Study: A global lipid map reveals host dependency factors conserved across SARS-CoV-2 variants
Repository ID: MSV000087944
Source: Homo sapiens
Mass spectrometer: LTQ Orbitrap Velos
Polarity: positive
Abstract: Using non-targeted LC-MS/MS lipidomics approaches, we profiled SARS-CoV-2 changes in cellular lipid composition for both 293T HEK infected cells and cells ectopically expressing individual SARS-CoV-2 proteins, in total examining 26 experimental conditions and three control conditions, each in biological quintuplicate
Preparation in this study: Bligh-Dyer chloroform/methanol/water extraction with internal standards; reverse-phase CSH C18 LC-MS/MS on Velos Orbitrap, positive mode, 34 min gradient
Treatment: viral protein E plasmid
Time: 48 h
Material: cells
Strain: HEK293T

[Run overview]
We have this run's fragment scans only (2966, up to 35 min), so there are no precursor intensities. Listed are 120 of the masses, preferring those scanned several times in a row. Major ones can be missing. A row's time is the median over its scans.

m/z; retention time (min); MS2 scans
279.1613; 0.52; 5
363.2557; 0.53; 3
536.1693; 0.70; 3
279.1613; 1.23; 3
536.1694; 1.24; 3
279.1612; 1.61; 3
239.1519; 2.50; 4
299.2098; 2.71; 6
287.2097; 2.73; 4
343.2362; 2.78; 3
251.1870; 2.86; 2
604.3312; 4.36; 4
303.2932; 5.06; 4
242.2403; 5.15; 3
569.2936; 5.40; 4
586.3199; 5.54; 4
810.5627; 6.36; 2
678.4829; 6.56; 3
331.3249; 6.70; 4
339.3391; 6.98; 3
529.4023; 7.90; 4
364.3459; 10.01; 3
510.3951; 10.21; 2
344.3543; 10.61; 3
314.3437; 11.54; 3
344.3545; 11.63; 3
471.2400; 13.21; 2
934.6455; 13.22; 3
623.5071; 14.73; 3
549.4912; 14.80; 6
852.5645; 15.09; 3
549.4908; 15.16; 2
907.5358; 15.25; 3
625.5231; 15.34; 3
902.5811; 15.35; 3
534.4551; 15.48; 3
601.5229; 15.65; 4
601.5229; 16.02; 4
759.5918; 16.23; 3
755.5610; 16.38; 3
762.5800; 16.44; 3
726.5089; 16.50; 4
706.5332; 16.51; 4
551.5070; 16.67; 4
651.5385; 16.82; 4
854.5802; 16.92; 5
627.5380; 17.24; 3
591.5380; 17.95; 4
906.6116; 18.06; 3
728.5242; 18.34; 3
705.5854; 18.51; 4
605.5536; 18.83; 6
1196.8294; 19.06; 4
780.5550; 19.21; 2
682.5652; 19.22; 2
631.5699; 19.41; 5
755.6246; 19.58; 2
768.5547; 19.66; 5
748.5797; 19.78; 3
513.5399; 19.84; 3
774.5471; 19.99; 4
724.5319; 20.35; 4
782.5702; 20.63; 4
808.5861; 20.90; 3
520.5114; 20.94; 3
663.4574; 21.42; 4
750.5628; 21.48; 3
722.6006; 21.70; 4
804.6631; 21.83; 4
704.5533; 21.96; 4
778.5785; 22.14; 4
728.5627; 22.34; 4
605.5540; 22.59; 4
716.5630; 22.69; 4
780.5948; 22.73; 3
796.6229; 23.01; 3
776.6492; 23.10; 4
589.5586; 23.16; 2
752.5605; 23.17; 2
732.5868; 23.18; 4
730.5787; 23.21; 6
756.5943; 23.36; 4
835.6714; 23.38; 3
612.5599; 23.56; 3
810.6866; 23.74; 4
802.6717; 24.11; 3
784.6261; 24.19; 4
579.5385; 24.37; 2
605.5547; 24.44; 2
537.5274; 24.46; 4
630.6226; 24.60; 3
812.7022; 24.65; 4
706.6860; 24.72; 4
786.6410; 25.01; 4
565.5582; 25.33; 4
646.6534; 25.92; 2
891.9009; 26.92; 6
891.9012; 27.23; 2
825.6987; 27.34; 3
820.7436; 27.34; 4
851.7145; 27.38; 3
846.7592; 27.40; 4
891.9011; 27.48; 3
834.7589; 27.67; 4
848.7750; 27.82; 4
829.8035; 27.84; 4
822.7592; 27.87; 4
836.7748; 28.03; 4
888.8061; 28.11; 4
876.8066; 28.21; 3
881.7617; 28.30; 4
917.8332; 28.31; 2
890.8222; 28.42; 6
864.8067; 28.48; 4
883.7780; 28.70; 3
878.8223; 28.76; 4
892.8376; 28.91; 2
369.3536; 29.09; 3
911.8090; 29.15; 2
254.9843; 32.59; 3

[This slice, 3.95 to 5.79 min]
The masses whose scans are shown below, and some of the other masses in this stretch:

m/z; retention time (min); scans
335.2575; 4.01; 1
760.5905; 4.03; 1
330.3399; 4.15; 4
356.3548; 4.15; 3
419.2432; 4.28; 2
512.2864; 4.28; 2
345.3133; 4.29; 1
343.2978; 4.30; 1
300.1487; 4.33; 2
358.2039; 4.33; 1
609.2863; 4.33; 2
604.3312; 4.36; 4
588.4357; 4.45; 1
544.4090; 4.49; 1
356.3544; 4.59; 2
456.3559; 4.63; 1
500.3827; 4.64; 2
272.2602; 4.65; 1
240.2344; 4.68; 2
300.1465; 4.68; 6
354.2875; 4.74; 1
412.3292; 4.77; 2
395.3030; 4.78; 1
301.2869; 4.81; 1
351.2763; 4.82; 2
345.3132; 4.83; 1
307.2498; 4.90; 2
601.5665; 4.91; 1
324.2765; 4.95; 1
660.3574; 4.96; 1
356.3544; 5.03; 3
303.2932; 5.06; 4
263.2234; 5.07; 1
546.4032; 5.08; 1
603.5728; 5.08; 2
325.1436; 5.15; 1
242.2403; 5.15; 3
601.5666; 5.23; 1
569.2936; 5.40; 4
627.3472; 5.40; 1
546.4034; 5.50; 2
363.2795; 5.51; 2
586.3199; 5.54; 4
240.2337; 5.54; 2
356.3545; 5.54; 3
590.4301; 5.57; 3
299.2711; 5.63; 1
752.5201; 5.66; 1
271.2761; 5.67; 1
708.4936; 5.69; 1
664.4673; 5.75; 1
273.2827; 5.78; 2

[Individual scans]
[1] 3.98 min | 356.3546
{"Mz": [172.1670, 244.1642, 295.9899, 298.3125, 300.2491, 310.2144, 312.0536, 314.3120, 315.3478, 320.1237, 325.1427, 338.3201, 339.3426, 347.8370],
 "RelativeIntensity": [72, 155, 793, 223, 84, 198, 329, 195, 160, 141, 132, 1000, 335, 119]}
Ion formula probably C22H46NO2+. Much of the strong signal is not assigned to this ion.

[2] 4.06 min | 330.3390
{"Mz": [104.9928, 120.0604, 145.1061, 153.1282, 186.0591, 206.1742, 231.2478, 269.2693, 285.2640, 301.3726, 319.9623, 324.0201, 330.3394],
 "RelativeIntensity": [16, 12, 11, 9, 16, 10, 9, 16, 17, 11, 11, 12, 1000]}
Ion formula probably C20H44NO2+. A better scan would help confirm this.

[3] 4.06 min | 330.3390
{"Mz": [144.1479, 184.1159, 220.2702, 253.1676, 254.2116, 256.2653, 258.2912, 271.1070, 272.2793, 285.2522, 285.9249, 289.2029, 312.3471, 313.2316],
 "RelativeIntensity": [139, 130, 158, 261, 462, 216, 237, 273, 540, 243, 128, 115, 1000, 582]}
Composition C20H44NO2+; not identified further. A better scan would help confirm this. Much of the strong signal is not assigned to this ion.

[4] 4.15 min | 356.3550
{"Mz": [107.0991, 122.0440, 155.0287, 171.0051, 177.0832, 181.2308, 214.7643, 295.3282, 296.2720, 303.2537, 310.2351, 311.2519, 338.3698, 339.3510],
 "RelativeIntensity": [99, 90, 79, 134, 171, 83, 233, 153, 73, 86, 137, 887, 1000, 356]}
Ion formula probably C22H46NO2+. A better scan would help confirm this. Much of the strong signal is not assigned to this ion.

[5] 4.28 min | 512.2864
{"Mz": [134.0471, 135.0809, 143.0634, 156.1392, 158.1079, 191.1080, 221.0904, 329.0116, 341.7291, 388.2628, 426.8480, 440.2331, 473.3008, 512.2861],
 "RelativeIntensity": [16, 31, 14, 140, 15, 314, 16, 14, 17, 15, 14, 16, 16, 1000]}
Small ions: 156.1392 C9H18NO+, 135.0809 C9H11O+. No confident formula. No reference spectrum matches.

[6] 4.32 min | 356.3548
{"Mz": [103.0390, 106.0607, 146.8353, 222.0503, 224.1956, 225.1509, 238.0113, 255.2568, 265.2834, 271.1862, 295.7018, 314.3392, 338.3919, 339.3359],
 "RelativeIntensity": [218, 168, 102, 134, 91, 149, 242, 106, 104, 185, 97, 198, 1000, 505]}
Ion formula probably C22H46NO2+. Much of the strong signal is not assigned to this ion.

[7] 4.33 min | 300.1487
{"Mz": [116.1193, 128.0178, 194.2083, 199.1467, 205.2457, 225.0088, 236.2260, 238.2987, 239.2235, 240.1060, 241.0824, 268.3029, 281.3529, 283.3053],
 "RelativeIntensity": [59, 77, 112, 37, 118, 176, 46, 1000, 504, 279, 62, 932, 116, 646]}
Ion formula probably C14H23ClN3O2+. A better scan would help confirm this. Much of the strong signal is not assigned to this ion.

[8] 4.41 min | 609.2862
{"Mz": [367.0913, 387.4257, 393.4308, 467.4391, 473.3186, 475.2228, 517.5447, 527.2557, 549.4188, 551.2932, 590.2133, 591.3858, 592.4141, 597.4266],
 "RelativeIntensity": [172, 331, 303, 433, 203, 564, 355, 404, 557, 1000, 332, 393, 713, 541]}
Composition C36H42NaO7+; not identified further. This ion alone may not settle the call. Much of the strong signal is not assigned to this ion.

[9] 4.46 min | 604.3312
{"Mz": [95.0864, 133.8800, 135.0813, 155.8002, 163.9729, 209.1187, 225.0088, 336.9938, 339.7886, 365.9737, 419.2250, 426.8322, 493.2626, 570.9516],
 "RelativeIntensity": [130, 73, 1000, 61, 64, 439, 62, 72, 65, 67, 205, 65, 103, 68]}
Small ions: 135.0813 C9H11O+, 95.0864 C7H11+. No confident formula. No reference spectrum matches.

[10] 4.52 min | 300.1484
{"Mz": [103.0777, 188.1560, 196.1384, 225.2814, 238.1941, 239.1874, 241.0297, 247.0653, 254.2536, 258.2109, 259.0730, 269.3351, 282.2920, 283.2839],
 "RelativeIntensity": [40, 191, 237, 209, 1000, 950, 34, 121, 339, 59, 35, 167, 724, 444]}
Ion formula probably C14H23ClN3O2+. A better scan would help confirm this. Much of the strong signal is not assigned to this ion.

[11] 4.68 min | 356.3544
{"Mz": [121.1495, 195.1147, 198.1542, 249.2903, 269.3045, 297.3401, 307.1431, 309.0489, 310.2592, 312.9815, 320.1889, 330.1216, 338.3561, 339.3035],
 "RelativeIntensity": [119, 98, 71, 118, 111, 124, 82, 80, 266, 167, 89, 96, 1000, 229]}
Ion formula probably C22H46NO2+. Much of the strong signal is not assigned to this ion.

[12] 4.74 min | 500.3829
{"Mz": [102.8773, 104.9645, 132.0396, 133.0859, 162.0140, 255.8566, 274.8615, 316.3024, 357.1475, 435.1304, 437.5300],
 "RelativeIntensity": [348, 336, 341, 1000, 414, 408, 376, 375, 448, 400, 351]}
Composition C24H54NO9+; not identified further. A better scan would help confirm this.

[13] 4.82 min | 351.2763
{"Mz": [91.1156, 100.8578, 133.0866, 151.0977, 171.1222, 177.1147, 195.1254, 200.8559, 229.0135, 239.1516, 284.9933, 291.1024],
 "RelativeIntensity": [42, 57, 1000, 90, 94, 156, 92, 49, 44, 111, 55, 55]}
Ion formula probably C18H39O6+. A better scan would help confirm this. (p = 0.73).
Candidates for C18H38O6 [M+H]+, with the chance of each:
- 0.29 3,6,9,12,15-Pentaoxatricosan-1-ol, CCCCCCCCOCCOCCOCCOCCOCCO
- 0.04 CCCCC(CCC)OCCOCCOCCOCCOCCO
- 0.67 not listed
Peak assignments:
- 151.0977: C6H15O4+
- 133.0866: C6H13O3+

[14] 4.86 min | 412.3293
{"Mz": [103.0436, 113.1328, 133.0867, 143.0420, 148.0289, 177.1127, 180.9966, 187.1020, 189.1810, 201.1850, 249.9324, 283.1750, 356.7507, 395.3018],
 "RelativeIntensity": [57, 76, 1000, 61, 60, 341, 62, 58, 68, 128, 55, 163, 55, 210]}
Ion formula probably C20H46NO7+. This ion alone may not settle the call. (p = 0.71).
Peak assignments:
- 395.3018: C20H43O7+ (NH3 lost)
- 177.1127: C8H17O4+
- 133.0867: C6H13O3+
- 113.1328: C8H17+

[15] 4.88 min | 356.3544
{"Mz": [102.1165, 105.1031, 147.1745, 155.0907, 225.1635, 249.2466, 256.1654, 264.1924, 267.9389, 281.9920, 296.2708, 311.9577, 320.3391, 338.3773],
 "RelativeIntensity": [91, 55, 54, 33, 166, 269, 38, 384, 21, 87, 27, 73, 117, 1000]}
Composition C22H46NO2+; not identified further. Much of the strong signal is not assigned to this ion.

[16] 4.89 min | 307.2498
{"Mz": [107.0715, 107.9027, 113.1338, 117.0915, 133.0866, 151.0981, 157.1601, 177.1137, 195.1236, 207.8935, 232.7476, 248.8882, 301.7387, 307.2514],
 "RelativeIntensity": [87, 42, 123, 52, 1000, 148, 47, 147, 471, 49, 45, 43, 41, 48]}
Likely CCCCCCCCOCCOCCOCCOCCO (C16H34O5, [M+H]+). (p = 0.82). Class: Organooxygen compounds.
Candidates for C16H34O5 [M+H]+, with the chance of each:
- 0.82 CCCCCCCCOCCOCCOCCOCCO
- 0.18 not listed
Peak assignments:
- 307.2514: precursor
- 195.1236: C8H19O5+ (*OCCOCCOCCOCCO)
- 177.1137: C8H17O4+ (*CCOCCOCCOCCO)
- 157.1601: C10H21O+ (*CCOCCCCCCCC)
- 151.0981: C6H15O4+ (*OCCOCCOCCO)
- 133.0866: C6H13O3+ (*CCOCCOCCO)
- 117.0915: C6H13O2+
- 113.1338: C8H17+ (*CCCCCCCC)
- 107.0715: C4H11O3+ (*OCCOCCO)

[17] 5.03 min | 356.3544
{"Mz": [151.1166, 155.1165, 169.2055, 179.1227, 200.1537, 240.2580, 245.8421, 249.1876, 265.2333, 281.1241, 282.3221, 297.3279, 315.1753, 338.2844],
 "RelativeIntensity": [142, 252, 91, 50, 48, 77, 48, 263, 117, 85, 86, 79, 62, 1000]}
Composition C22H46NO2+; not identified further. Much of the strong signal is not assigned to this ion.

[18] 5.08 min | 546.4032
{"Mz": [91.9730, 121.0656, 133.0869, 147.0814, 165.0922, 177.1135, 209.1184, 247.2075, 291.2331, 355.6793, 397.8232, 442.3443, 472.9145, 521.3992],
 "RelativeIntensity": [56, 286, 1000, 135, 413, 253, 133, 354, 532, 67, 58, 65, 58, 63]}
[M+NH4]+ of C29H52O8; a weak lead is CCCCCCCCCc1ccc(OCCOCCOCCOCCOCCOCCOCCO)cc1 or something close to it. (p = 0.51).
Candidates for C29H52O8 [M+NH4]+, with the chance of each:
- 0.21 CCCCCCCCCc1ccc(OCCOCCOCCOCCOCCOCCOCCO)cc1
- 0.17 CCCCCCC(C)(C)c1ccc(OCCOCCOCCOCCOCCOCCOCCO)cc1
- 0.62 not listed
Peak assignments:
- 291.2331: C19H31O2+
- 247.2075: C17H27O+
- 209.1184: C12H17O3+
- 165.0922: C10H13O2+
- 147.0814: C10H11O+
- 121.0656: C8H9O+

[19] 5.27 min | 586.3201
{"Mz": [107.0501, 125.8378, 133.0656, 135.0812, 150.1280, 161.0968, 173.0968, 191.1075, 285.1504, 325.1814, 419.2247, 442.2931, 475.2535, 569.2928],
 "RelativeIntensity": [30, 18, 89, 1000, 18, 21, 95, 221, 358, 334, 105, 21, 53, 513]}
[M+NH4]+ of C36H40O6; a weak lead is CC(C)(c1ccc(O)cc1)c1ccc(OCC(O)COc2ccc(C(C)(C)c3ccc(OCC4CO4)cc3)cc2)cc1 or something close to it. (p = 0.50). Class: Benzene and substituted derivatives.
Candidates for C36H40O6 [M+NH4]+, with the chance of each:
- 0.39 CC(C)(c1ccc(O)cc1)c1ccc(OCC(O)COc2ccc(C(C)(C)c3ccc(OCC4CO4)cc3)cc2)cc1
- 0.32 CC1(C)c2ccc(cc2)OCC(O)COc2ccc(cc2)C(C)(C)c2ccc(cc2)OCC(O)COc2ccc1cc2
- 0.29 not listed
Peak assignments:
- 569.2928: C36H41O6+ (NH3 lost)
- 419.2247: C27H31O4+
- 325.1814: C21H25O3+
- 285.1504: C18H21O3+
- 191.1075: C12H15O2+
- 173.0968: C12H13O+
- 135.0812: C9H11O+
- 133.0656: C9H9O+

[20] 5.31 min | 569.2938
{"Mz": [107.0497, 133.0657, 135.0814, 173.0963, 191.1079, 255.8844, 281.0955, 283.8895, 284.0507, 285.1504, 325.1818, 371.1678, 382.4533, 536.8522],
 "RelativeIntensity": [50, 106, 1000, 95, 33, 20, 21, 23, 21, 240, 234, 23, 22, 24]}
[M+H]+ of C36H40O6; a weak lead is CC(C)(c1ccc(O)cc1)c1ccc(OCC(O)COc2ccc(C(C)(C)c3ccc(OCC4CO4)cc3)cc2)cc1 or something close to it. (p = 0.51). Class: Benzene and substituted derivatives.
Peak assignments:
- 325.1818: C21H25O3+
- 285.1504: C18H21O3+
- 173.0963: C12H13O+
- 135.0814: C9H11O+
- 133.0657: C9H9O+
- 107.0497: C7H7O+

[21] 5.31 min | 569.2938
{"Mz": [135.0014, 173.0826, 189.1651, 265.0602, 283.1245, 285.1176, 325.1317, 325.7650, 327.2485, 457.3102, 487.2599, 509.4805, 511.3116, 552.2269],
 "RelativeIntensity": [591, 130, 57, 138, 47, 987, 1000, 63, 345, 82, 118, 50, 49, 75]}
Ion formula probably C36H41O6+. A better scan would help confirm this. Much of the strong signal is not assigned to this ion.

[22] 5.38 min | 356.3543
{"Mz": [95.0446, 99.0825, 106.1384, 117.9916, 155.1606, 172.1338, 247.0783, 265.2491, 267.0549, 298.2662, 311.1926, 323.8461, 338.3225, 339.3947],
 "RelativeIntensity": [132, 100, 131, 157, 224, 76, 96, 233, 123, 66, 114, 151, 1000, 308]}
Composition C22H46NO2+; not identified further. Much of the strong signal is not assigned to this ion.

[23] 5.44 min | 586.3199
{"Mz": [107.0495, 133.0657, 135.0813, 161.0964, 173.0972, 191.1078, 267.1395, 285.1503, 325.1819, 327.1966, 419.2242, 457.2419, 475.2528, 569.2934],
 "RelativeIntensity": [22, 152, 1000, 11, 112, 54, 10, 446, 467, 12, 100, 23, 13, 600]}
[M+NH4]+ of C36H40O6; a weak lead is CC(C)(c1ccc(O)cc1)c1ccc(OCC(O)COc2ccc(C(C)(C)c3ccc(OCC4CO4)cc3)cc2)cc1 or something close to it. (p = 0.50). Class: Benzene and substituted derivatives.
Candidates for C36H40O6 [M+NH4]+, with the chance of each:
- 0.39 CC(C)(c1ccc(O)cc1)c1ccc(OCC(O)COc2ccc(C(C)(C)c3ccc(OCC4CO4)cc3)cc2)cc1
- 0.32 CC1(C)c2ccc(cc2)OCC(O)COc2ccc(cc2)C(C)(C)c2ccc(cc2)OCC(O)COc2ccc1cc2
- 0.29 not listed
Peak assignments:
- 569.2934: C36H41O6+ (NH3 lost)
- 419.2242: C27H31O4+
- 325.1819: C21H25O3+
- 285.1503: C18H21O3+
- 191.1078: C12H15O2+
- 173.0972: C12H13O+
- 135.0813: C9H11O+
- 133.0657: C9H9O+

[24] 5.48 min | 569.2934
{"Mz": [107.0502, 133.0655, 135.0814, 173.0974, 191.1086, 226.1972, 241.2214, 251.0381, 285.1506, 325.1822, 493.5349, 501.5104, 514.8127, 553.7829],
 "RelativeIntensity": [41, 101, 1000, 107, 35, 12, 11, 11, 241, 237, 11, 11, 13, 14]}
[M+H]+ of C36H40O6; a weak lead is CC(C)(c1ccc(O)cc1)c1ccc(OCC(O)COc2ccc(C(C)(C)c3ccc(OCC4CO4)cc3)cc2)cc1 or something close to it. (p = 0.51). Class: Benzene and substituted derivatives.
Peak assignments:
- 325.1822: C21H25O3+
- 285.1506: C18H21O3+
- 173.0974: C12H13O+
- 135.0814: C9H11O+
- 133.0655: C9H9O+
- 107.0502: C7H7O+

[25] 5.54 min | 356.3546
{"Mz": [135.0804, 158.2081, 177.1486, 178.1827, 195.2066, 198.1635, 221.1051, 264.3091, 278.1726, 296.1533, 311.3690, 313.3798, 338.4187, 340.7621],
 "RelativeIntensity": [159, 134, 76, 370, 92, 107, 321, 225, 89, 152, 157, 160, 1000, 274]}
Ion formula probably C22H46NO2+. Much of the strong signal is not assigned to this ion.

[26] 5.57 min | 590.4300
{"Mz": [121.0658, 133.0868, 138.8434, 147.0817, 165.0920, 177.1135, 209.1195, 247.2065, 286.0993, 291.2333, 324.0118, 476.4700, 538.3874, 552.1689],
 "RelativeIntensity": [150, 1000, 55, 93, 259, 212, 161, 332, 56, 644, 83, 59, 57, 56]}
[M+NH4]+ of C31H56O9; a weak lead is CCCCCCCCCc1ccc(OCCOCCOCCOCCOCCOCCOCCOCCO)cc1 or something close to it. (p = 0.52).
Candidates for C31H56O9 [M+NH4]+, with the chance of each:
- 0.29 CCCCCCCCCc1ccc(OCCOCCOCCOCCOCCOCCOCCOCCO)cc1
- 0.04 CCC(C)CCC(CC)c1ccc(OCCOCCOCCOCCOCCOCCOCCOCCO)cc1
- 0.04 CCCCCCC(C)(C)c1ccc(OCCOCCOCCOCCOCCOCCOCCOCCO)cc1
- 0.03 CCCCC(CCCC)c1ccc(OCCOCCOCCOCCOCCOCCOCCOCCO)cc1
- 0.60 not listed
Peak assignments:
- 291.2333: C19H31O2+
- 247.2065: C17H27O+
- 165.0920: C10H13O2+
- 147.0817: C10H11O+
- 121.0658: C8H9O+

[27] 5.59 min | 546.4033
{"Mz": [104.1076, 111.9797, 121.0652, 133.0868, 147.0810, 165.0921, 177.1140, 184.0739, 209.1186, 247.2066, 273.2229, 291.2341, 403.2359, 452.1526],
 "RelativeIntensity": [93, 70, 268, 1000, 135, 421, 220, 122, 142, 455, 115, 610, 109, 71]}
[M+NH4]+ of C29H52O8; a weak lead is CCCCCCCCCc1ccc(OCCOCCOCCOCCOCCOCCOCCO)cc1 or something close to it. (p = 0.51).
Candidates for C29H52O8 [M+NH4]+, with the chance of each:
- 0.21 CCCCCCCCCc1ccc(OCCOCCOCCOCCOCCOCCOCCO)cc1
- 0.17 CCCCCCC(C)(C)c1ccc(OCCOCCOCCOCCOCCOCCOCCO)cc1
- 0.62 not listed
Peak assignments:
- 403.2359: C20H35O8+
- 291.2341: C19H31O2+
- 273.2229: C19H29O+
- 247.2066: C17H27O+
- 209.1186: C12H17O3+
- 165.0921: C10H13O2+
- 147.0810: C10H11O+
- 121.0652: C8H9O+

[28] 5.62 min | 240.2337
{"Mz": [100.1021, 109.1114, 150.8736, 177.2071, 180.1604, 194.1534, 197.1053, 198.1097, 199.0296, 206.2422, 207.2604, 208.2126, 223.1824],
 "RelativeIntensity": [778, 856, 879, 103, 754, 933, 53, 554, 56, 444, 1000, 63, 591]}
Ion formula probably C15H30NO+. A better scan would help confirm this. Much of the strong signal is not assigned to this ion.

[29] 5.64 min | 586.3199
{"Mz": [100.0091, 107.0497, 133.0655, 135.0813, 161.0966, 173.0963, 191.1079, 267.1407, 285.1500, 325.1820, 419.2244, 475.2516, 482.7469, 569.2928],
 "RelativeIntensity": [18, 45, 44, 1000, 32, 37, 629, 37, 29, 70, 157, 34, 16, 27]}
Tentatively CC(C)(c1ccc(O)cc1)c1ccc(OCC(O)COc2ccc(C(C)(C)c3ccc(OCC4CO4)cc3)cc2)cc1 (C36H40O6, [M+NH4]+). (p = 0.57). Class: Benzene and substituted derivatives.
Candidates for C36H40O6 [M+NH4]+, with the chance of each:
- 0.57 CC(C)(c1ccc(O)cc1)c1ccc(OCC(O)COc2ccc(C(C)(C)c3ccc(OCC4CO4)cc3)cc2)cc1
- 0.12 CC1(C)c2ccc(cc2)OCC(O)COc2ccc(cc2)C(C)(C)c2ccc(cc2)OCC(O)COc2ccc1cc2
- 0.31 not listed
Peak assignments:
- 419.2244: C27H31O4+
- 325.1820: C21H25O3+
- 191.1079: C12H15O2+
- 135.0813: C9H11O+
- 133.0655: C9H9O+
- 107.0497: C7H7O+

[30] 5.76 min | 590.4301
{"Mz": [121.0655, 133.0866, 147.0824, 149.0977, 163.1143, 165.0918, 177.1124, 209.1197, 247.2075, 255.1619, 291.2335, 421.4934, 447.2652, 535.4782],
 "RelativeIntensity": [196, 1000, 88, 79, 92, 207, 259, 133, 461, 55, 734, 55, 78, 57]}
[M+NH4]+ of C31H56O9; a weak lead is CCCCCCCCCc1ccc(OCCOCCOCCOCCOCCOCCOCCOCCO)cc1 or something close to it. (p = 0.52).
Candidates for C31H56O9 [M+NH4]+, with the chance of each:
- 0.29 CCCCCCCCCc1ccc(OCCOCCOCCOCCOCCOCCOCCOCCO)cc1
- 0.04 CCC(C)CCC(CC)c1ccc(OCCOCCOCCOCCOCCOCCOCCOCCO)cc1
- 0.04 CCCCCCC(C)(C)c1ccc(OCCOCCOCCOCCOCCOCCOCCOCCO)cc1
- 0.03 CCCCC(CCCC)c1ccc(OCCOCCOCCOCCOCCOCCOCCOCCO)cc1
- 0.60 not listed
Peak assignments:
- 291.2335: C19H31O2+
- 247.2075: C17H27O+
- 165.0918: C10H13O2+
- 149.0977: C10H13O+
- 121.0655: C8H9O+

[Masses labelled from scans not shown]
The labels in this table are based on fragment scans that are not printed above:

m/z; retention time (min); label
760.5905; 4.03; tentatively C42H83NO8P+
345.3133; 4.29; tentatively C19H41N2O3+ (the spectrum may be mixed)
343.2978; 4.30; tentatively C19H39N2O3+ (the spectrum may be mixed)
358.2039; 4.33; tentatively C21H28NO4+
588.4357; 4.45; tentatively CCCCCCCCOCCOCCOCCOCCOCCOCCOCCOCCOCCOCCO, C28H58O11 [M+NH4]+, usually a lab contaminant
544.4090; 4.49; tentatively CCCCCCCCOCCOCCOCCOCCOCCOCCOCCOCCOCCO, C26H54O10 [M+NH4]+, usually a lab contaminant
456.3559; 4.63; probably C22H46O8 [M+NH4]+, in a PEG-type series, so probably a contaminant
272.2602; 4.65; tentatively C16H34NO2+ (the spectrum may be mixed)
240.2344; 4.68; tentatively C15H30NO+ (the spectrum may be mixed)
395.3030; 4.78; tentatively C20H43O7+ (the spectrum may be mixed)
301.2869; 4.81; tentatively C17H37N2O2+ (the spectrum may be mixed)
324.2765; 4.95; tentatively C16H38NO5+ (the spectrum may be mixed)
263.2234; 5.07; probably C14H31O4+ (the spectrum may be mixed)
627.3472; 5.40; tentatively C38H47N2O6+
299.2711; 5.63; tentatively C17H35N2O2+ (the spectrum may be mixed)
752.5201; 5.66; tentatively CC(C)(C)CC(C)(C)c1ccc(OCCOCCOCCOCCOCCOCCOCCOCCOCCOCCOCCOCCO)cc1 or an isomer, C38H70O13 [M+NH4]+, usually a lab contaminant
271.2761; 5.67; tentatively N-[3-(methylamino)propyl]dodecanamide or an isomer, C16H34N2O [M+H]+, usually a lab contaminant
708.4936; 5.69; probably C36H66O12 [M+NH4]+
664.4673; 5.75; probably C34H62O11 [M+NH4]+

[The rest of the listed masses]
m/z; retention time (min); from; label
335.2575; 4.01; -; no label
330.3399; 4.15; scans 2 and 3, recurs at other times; tentatively C20H44NO2+ (perhaps background, or a peak's tail)
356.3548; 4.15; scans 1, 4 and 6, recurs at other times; tentatively C22H46NO2+ (the spectrum may be mixed) (perhaps background, or a peak's tail)
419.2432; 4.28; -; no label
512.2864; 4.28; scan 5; no label
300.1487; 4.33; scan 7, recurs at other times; tentatively C14H23ClN3O2+ (the spectrum may be mixed) (perhaps background, or a peak's tail)
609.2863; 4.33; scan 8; probably C36H42NaO7+ (the spectrum may be mixed)
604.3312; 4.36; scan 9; no label
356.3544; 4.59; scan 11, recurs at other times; tentatively C22H46NO2+ (the spectrum may be mixed) (perhaps background, or a peak's tail)
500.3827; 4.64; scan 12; probably C24H54NO9+, in a PEG-type series, so probably a contaminant
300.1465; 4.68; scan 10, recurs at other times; tentatively C14H23ClN3O2+ (the spectrum may be mixed) (perhaps background, or a peak's tail)
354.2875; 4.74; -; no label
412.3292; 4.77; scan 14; tentatively C20H46NO7+, in a PEG-type series, so probably a contaminant
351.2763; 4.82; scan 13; tentatively C18H39O6+
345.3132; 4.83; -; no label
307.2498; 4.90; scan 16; likely CCCCCCCCOCCOCCOCCOCCO, C16H34O5 [M+H]+, usually a lab contaminant
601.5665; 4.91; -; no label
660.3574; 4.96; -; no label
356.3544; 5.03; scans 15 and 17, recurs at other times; probably C22H46NO2+ (the spectrum may be mixed) (perhaps background, or a peak's tail)
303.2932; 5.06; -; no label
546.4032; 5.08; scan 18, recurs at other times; tentatively CCCCCCCCCc1ccc(OCCOCCOCCOCCOCCOCCOCCO)cc1 or an isomer, C29H52O8 [M+NH4]+, usually a lab contaminant (perhaps background, or a peak's tail)
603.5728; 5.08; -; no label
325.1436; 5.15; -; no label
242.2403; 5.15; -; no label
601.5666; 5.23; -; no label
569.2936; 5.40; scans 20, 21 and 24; tentatively CC(C)(c1ccc(O)cc1)c1ccc(OCC(O)COc2ccc(C(C)(C)c3ccc(OCC4CO4)cc3)cc2)cc1 or an isomer, C36H40O6 [M+H]+, usually a lab contaminant
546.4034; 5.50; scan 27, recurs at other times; tentatively CCCCCCCCCc1ccc(OCCOCCOCCOCCOCCOCCOCCO)cc1 or an isomer, C29H52O8 [M+NH4]+, usually a lab contaminant (perhaps background, or a peak's tail)
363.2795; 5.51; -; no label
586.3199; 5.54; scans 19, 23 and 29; tentatively CC(C)(c1ccc(O)cc1)c1ccc(OCC(O)COc2ccc(C(C)(C)c3ccc(OCC4CO4)cc3)cc2)cc1 or an isomer, C36H40O6 [M+NH4]+, usually a lab contaminant
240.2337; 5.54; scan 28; tentatively C15H30NO+ (the spectrum may be mixed)
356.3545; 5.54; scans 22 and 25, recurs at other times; probably C22H46NO2+ (the spectrum may be mixed) (perhaps background, or a peak's tail)
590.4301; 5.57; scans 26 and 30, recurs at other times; tentatively CCCCCCCCCc1ccc(OCCOCCOCCOCCOCCOCCOCCOCCO)cc1 or an isomer, C31H56O9 [M+NH4]+, usually a lab contaminant (perhaps background, or a peak's tail)
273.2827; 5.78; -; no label